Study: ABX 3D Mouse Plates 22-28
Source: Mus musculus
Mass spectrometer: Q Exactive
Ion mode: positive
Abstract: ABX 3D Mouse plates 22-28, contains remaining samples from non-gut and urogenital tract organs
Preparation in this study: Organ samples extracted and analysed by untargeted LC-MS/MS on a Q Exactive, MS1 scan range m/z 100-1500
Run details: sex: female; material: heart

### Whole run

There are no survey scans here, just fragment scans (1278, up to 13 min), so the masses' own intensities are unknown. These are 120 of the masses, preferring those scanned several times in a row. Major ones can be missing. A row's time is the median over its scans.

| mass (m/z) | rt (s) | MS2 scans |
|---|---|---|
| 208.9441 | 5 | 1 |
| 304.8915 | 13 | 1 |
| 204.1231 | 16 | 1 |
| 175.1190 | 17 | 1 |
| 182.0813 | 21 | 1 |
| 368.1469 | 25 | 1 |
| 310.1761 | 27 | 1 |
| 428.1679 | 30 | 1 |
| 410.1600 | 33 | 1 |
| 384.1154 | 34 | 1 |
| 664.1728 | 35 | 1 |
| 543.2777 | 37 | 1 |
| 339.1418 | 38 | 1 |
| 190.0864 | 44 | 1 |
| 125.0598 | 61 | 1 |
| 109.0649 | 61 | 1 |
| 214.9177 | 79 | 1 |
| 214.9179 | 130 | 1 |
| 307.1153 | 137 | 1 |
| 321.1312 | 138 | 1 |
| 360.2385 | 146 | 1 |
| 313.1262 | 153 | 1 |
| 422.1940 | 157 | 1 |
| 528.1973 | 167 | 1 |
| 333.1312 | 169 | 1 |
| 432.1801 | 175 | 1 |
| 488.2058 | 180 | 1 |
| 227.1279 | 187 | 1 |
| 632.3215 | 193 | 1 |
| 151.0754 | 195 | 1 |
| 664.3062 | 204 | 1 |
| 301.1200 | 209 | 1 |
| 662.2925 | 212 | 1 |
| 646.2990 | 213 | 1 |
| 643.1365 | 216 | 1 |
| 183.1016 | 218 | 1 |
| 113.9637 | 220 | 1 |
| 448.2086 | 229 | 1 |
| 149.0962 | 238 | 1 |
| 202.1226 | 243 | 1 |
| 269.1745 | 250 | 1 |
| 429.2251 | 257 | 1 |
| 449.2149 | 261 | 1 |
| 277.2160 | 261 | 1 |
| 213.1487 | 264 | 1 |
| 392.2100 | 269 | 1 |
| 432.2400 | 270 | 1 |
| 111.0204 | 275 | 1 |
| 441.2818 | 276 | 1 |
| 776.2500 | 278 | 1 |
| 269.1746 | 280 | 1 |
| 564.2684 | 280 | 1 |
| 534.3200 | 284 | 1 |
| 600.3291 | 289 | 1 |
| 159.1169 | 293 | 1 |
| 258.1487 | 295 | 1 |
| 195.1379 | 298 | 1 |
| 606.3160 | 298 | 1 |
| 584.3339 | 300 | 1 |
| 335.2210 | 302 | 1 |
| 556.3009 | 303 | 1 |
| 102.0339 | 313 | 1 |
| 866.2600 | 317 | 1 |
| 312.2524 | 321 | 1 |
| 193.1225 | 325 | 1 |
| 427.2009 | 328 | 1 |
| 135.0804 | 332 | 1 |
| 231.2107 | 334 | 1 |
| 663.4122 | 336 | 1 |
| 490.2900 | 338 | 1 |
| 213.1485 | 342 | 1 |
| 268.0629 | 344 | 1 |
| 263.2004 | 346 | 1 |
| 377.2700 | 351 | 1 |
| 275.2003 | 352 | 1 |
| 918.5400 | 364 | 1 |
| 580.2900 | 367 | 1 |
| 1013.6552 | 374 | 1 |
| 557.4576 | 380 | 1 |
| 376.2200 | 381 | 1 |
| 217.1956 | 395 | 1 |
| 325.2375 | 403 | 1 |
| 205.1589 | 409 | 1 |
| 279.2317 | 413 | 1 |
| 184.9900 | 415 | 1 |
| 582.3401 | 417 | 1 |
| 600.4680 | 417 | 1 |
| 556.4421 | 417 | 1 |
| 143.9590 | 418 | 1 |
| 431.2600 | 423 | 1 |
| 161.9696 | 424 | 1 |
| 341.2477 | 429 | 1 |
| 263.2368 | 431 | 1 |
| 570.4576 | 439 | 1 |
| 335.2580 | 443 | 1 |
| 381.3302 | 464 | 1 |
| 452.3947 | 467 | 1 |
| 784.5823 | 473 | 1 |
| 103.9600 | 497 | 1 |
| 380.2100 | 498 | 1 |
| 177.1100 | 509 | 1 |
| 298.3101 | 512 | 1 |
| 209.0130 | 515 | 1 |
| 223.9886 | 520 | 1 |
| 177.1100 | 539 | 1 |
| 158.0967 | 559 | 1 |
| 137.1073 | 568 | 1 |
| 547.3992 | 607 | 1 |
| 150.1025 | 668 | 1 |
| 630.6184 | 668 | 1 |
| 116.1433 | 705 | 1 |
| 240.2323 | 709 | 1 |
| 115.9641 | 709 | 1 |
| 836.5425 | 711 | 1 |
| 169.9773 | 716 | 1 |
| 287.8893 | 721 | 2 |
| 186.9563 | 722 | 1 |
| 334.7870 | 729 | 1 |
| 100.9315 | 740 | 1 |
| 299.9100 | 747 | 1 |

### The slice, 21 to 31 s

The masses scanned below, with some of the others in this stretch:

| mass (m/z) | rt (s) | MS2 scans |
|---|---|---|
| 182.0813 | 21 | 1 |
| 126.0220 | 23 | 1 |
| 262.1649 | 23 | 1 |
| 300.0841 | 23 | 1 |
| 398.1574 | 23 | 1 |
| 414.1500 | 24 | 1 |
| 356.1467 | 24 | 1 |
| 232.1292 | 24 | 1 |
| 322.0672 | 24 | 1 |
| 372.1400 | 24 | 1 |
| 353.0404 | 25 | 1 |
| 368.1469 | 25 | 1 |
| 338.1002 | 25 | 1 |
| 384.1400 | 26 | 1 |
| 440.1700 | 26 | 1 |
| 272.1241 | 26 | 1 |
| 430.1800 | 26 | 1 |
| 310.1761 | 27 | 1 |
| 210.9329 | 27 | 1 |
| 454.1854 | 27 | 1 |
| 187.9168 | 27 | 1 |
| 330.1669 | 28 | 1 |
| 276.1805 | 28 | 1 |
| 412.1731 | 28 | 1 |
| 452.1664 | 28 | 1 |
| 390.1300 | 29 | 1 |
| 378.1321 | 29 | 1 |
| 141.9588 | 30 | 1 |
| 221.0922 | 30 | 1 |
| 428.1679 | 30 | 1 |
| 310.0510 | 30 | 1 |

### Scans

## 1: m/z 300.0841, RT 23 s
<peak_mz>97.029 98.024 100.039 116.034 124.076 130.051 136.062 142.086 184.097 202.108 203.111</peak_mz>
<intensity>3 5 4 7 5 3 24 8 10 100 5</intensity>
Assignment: [M+H]+ of C9H18NO8P, probably Phosphopantothenic acid, CC(C)(COP(=O)(O)O)C(O)C(=O)NCCC(=O)O. Confidence 0.72. Class: Carboxylic acids and derivatives.
Chance of each structure for C9H18NO8P [M+H]+: Phosphopantothenic acid, CC(C)(COP(=O)(O)O)C(O)C(=O)NCCC(=O)O 0.72; something else 0.28
Fragment ions: 98.024 = C4H4NO2+; 116.034 = C4H6NO3+ from *C(=O)NCCC(=O)O; 124.076 = C7H10NO+; 142.086 = C7H12NO2+; 202.108 = C9H16NO4+ from *CC(C)(C)C(O)C(=O)NCCC(=O)O

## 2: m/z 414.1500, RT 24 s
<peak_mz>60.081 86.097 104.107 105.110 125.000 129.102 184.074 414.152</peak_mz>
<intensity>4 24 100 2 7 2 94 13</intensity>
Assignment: Tentative composition C15H29NO10P+. Confidence 0.76. Class: Glycerophospholipids.
Fragment ions: 86.097 = C5H12N+; 104.107 = C5H14NO+; 125.000 = C2H6O4P+; 184.074 = C5H15NO4P+; 414.152 = precursor

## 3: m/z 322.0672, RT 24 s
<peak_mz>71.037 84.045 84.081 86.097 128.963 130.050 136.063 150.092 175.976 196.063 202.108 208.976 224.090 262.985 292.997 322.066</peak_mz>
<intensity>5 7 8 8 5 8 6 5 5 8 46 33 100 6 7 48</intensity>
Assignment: Comes out with scan 1, and the two masses fit one molecule, C9H18NO8P, as [M+H]+ there and [M+Na]+ here. Tentatively Phosphopantothenic acid, CC(C)(COP(=O)(O)O)C(O)C(=O)NCCC(=O)O (C9H18NO8P, [M+Na]+). Another ion of the same compound would help confirm this. Confidence 0.65.
Fragment ions: 84.045 = C4H6NO+; 84.081 = C5H10N+; 86.097 = C5H12N+; 130.050 = C5H8NO3+; 150.092 = C9H12NO+; 224.090 = C9H15NNaO4+; 322.066 = precursor

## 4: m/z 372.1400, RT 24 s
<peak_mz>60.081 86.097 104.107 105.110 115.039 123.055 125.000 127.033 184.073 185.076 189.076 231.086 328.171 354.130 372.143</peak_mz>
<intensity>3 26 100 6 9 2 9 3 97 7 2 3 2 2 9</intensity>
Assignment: C13H27NO9P+; most likely C13H26NO9P as [M+H]+. No structure assigned. Confidence 0.96. Class: Glycerophospholipids.
Fragment ions: 86.097 = C5H12N+; 104.107 = C5H14NO+; 115.039 = C5H7O3+; 125.000 = C2H6O4P+; 184.073 = C5H15NO4P+; 372.143 = precursor

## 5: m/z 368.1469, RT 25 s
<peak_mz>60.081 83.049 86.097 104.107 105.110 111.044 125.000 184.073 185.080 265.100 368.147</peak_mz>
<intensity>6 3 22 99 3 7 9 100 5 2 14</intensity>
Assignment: Tentative composition C14H27NO8P+. Another ion of the same compound would help confirm this. Confidence 0.71.
Fragment ions: 60.081 = C3H10N+; 86.097 = C5H12N+; 104.107 = C5H14NO+; 111.044 = C6H7O2+; 125.000 = C2H6O4P+; 184.073 = C5H15NO4P+; 185.080 = C9H13O4+; 368.147 = precursor

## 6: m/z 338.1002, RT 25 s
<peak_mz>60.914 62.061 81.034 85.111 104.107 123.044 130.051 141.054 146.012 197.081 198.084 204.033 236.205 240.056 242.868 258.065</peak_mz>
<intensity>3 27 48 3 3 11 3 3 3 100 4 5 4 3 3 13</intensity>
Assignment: C12H21NO8P+; most likely C12H20NO8P as [M+H]+. No structure assigned. Confidence 0.73.
Chance of each structure for C12H20NO8P [M+H]+: NCCOP(=O)(O)OCC(O)COC(=O)CCc1ccco1 (in silico) 0.10; NCCOP(=O)(O)OCC(CO)OC(=O)CCc1ccco1 (in silico) 0.06; something else 0.84
Fragment ions: 62.061 = C2H8NO+; 81.034 = C5H5O+; 123.044 = C7H7O2+; 197.081 = C10H13O4+; 258.065 = C11H15O5P+•

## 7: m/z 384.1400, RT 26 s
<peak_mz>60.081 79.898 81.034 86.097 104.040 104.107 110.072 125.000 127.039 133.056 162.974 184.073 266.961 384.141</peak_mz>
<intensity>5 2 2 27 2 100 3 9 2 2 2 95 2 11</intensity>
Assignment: A weak lead: LPC 6:2;O2, C14H26NO9P, [M+H]+. Confidence 0.69.
Fragment ions: 60.081 = C3H10N+; 86.097 = C5H12N+; 104.107 = C5H14NO+; 125.000 = C2H6O4P+; 184.073 = C5H15NO4P+; 384.141 = precursor

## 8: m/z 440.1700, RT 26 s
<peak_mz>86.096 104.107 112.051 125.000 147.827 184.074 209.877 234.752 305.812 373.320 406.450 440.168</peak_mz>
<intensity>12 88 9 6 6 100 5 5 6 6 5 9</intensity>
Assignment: By mass alone: 112.051 C4H6N3O+, 104.107 C5H14NO+, 86.096 C5H12N+. Formula: undetermined. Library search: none.

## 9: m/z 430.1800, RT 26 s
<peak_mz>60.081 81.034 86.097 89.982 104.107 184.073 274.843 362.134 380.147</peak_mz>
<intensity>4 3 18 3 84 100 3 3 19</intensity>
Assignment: By mass alone: 104.107 C5H14NO+, 86.097 C5H12N+. Candidate ion formulas, none certain: C22H28N3O4S+, score 0.43. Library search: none.

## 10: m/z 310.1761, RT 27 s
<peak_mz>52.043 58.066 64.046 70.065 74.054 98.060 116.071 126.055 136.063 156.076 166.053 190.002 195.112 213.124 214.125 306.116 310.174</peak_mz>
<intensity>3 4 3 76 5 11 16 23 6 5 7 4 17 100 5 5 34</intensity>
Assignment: [M+H]+ of C15H23N3O4; probably Pro-Pro-Pro, O=C(O)C1CCCN1C(=O)C1CCCN1C(=O)C1CCCN1 or a near isomer. Confidence 0.78. Class: Polypeptides.
Fragment ions: 70.065 = C4H8N+; 98.060 = C5H8NO+; 116.071 = C5H10NO2+; 126.055 = C6H8NO2+; 156.076 = C6H10N3O2+; 195.112 = C10H15N2O2+; 213.124 = C10H17N2O3+; 310.174 = precursor

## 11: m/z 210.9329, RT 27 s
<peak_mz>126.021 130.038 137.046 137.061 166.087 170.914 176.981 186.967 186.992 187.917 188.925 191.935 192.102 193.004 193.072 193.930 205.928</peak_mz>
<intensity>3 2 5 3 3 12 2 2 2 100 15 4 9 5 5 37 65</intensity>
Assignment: Likely inorganic or metal-containing ion. Confidence 0.80.

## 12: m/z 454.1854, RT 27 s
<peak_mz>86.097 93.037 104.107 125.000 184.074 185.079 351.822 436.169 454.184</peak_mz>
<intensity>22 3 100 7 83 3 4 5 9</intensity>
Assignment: Tentative composition C18H33NO10P+. Confidence 0.59.
Fragment ions: 86.097 = C5H12N+; 104.107 = C5H14NO+; 125.000 = C2H6O4P+; 184.074 = C5H15NO4P+; 454.184 = precursor

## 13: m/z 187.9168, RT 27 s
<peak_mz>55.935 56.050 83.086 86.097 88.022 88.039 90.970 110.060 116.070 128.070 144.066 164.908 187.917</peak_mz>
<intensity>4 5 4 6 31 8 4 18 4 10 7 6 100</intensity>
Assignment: Likely inorganic or metal-containing ion. This scan alone may not settle the call. Confidence 0.78.

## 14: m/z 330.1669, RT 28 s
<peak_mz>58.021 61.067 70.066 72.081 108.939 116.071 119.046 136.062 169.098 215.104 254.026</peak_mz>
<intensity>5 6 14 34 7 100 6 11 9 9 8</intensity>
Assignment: [M+H]+ of C14H23N3O6; probably Val-Asp-Pro, CC(C)C(N)C(=O)NC(CC(=O)O)C(=O)N1CCCC1C(=O)O or a near isomer. Confidence 0.74. Class: Carboxylic acids and derivatives.
Fragment ions: 70.066 = C4H8N+; 72.081 = C4H10N+; 116.071 = C5H10NO2+; 169.098 = C8H13N2O2+

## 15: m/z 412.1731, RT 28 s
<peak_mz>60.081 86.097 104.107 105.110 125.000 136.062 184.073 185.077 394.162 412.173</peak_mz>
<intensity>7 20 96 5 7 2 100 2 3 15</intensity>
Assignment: A weak lead: LPC 8:2;O2, C16H30NO9P, [M+H]+. Confidence 0.62.
Fragment ions: 60.081 = C3H10N+; 86.097 = C5H12N+; 104.107 = C5H14NO+; 125.000 = C2H6O4P+; 184.073 = C5H15NO4P+; 412.173 = precursor

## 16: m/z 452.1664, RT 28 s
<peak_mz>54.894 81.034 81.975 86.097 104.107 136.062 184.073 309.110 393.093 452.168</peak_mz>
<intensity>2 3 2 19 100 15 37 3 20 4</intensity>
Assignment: Mass differences fit C3H9N to 393.093. By mass alone: 136.062 C5H6N5+, 104.107 C5H14NO+, 86.097 C5H12N+. Formula: undetermined. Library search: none.

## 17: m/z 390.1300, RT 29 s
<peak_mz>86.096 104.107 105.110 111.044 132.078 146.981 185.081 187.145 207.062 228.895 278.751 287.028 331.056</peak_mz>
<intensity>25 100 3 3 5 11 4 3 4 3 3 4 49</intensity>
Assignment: Candidate ion formulas, none certain: C18H20N3O7+, score 0.58. Top candidate: [M+H]+ of C18H19N3O7. If C18H20N3O7+: assigned ions: 331.056 C15H11N2O7+, 207.062 C6H11N2O6+, 185.081 C9H13O4+, 132.078 C4H10N3O2+, 86.096 C5H12N+. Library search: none.

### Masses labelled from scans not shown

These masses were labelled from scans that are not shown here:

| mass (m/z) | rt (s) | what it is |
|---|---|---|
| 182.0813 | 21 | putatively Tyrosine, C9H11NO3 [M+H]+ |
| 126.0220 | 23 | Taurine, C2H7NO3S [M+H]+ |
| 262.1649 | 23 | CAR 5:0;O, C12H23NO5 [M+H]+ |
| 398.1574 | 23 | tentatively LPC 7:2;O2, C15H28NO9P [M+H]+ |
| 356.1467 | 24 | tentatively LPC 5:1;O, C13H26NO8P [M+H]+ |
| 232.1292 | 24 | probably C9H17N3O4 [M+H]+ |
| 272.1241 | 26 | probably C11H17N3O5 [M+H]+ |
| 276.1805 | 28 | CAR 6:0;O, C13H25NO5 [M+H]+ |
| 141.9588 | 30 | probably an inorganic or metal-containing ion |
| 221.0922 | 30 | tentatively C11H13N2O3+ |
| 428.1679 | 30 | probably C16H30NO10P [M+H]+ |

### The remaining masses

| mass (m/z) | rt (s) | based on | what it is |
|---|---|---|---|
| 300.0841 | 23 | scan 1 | likely Phosphopantothenic acid, C9H18NO8P [M+H]+ |
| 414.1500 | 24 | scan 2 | tentatively C15H29NO10P+ |
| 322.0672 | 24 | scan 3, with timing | probably [M+Na]+ of the molecule that gives 300.0841 (likely Phosphopantothenic acid) |
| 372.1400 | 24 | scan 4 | probably C13H26NO9P [M+H]+ |
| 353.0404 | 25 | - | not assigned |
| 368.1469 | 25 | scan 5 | tentatively C14H27NO8P+ |
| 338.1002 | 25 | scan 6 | probably C12H20NO8P [M+H]+ |
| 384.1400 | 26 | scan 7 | tentatively LPC 6:2;O2, C14H26NO9P [M+H]+ |
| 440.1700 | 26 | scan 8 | not assigned |
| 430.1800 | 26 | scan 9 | not assigned |
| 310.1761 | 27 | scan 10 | likely Pro-Pro-Pro or an isomer, C15H23N3O4 [M+H]+ |
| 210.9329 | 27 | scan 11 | probably an inorganic or metal-containing ion |
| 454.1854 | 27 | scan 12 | tentatively C18H33NO10P+ |
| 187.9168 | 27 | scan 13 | probably an inorganic or metal-containing ion |
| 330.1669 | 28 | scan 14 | likely Val-Asp-Pro or an isomer, C14H23N3O6 [M+H]+ |
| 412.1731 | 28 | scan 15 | tentatively LPC 8:2;O2, C16H30NO9P [M+H]+ |
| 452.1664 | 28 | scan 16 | not assigned |
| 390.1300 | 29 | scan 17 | not assigned |
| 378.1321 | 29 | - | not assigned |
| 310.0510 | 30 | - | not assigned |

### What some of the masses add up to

- At 23 s, 2 masses probably come from one molecule, likely Phosphopantothenic acid (C9H18NO8P): 300.0841 [M+H]+ and 322.0672 [M+Na]+.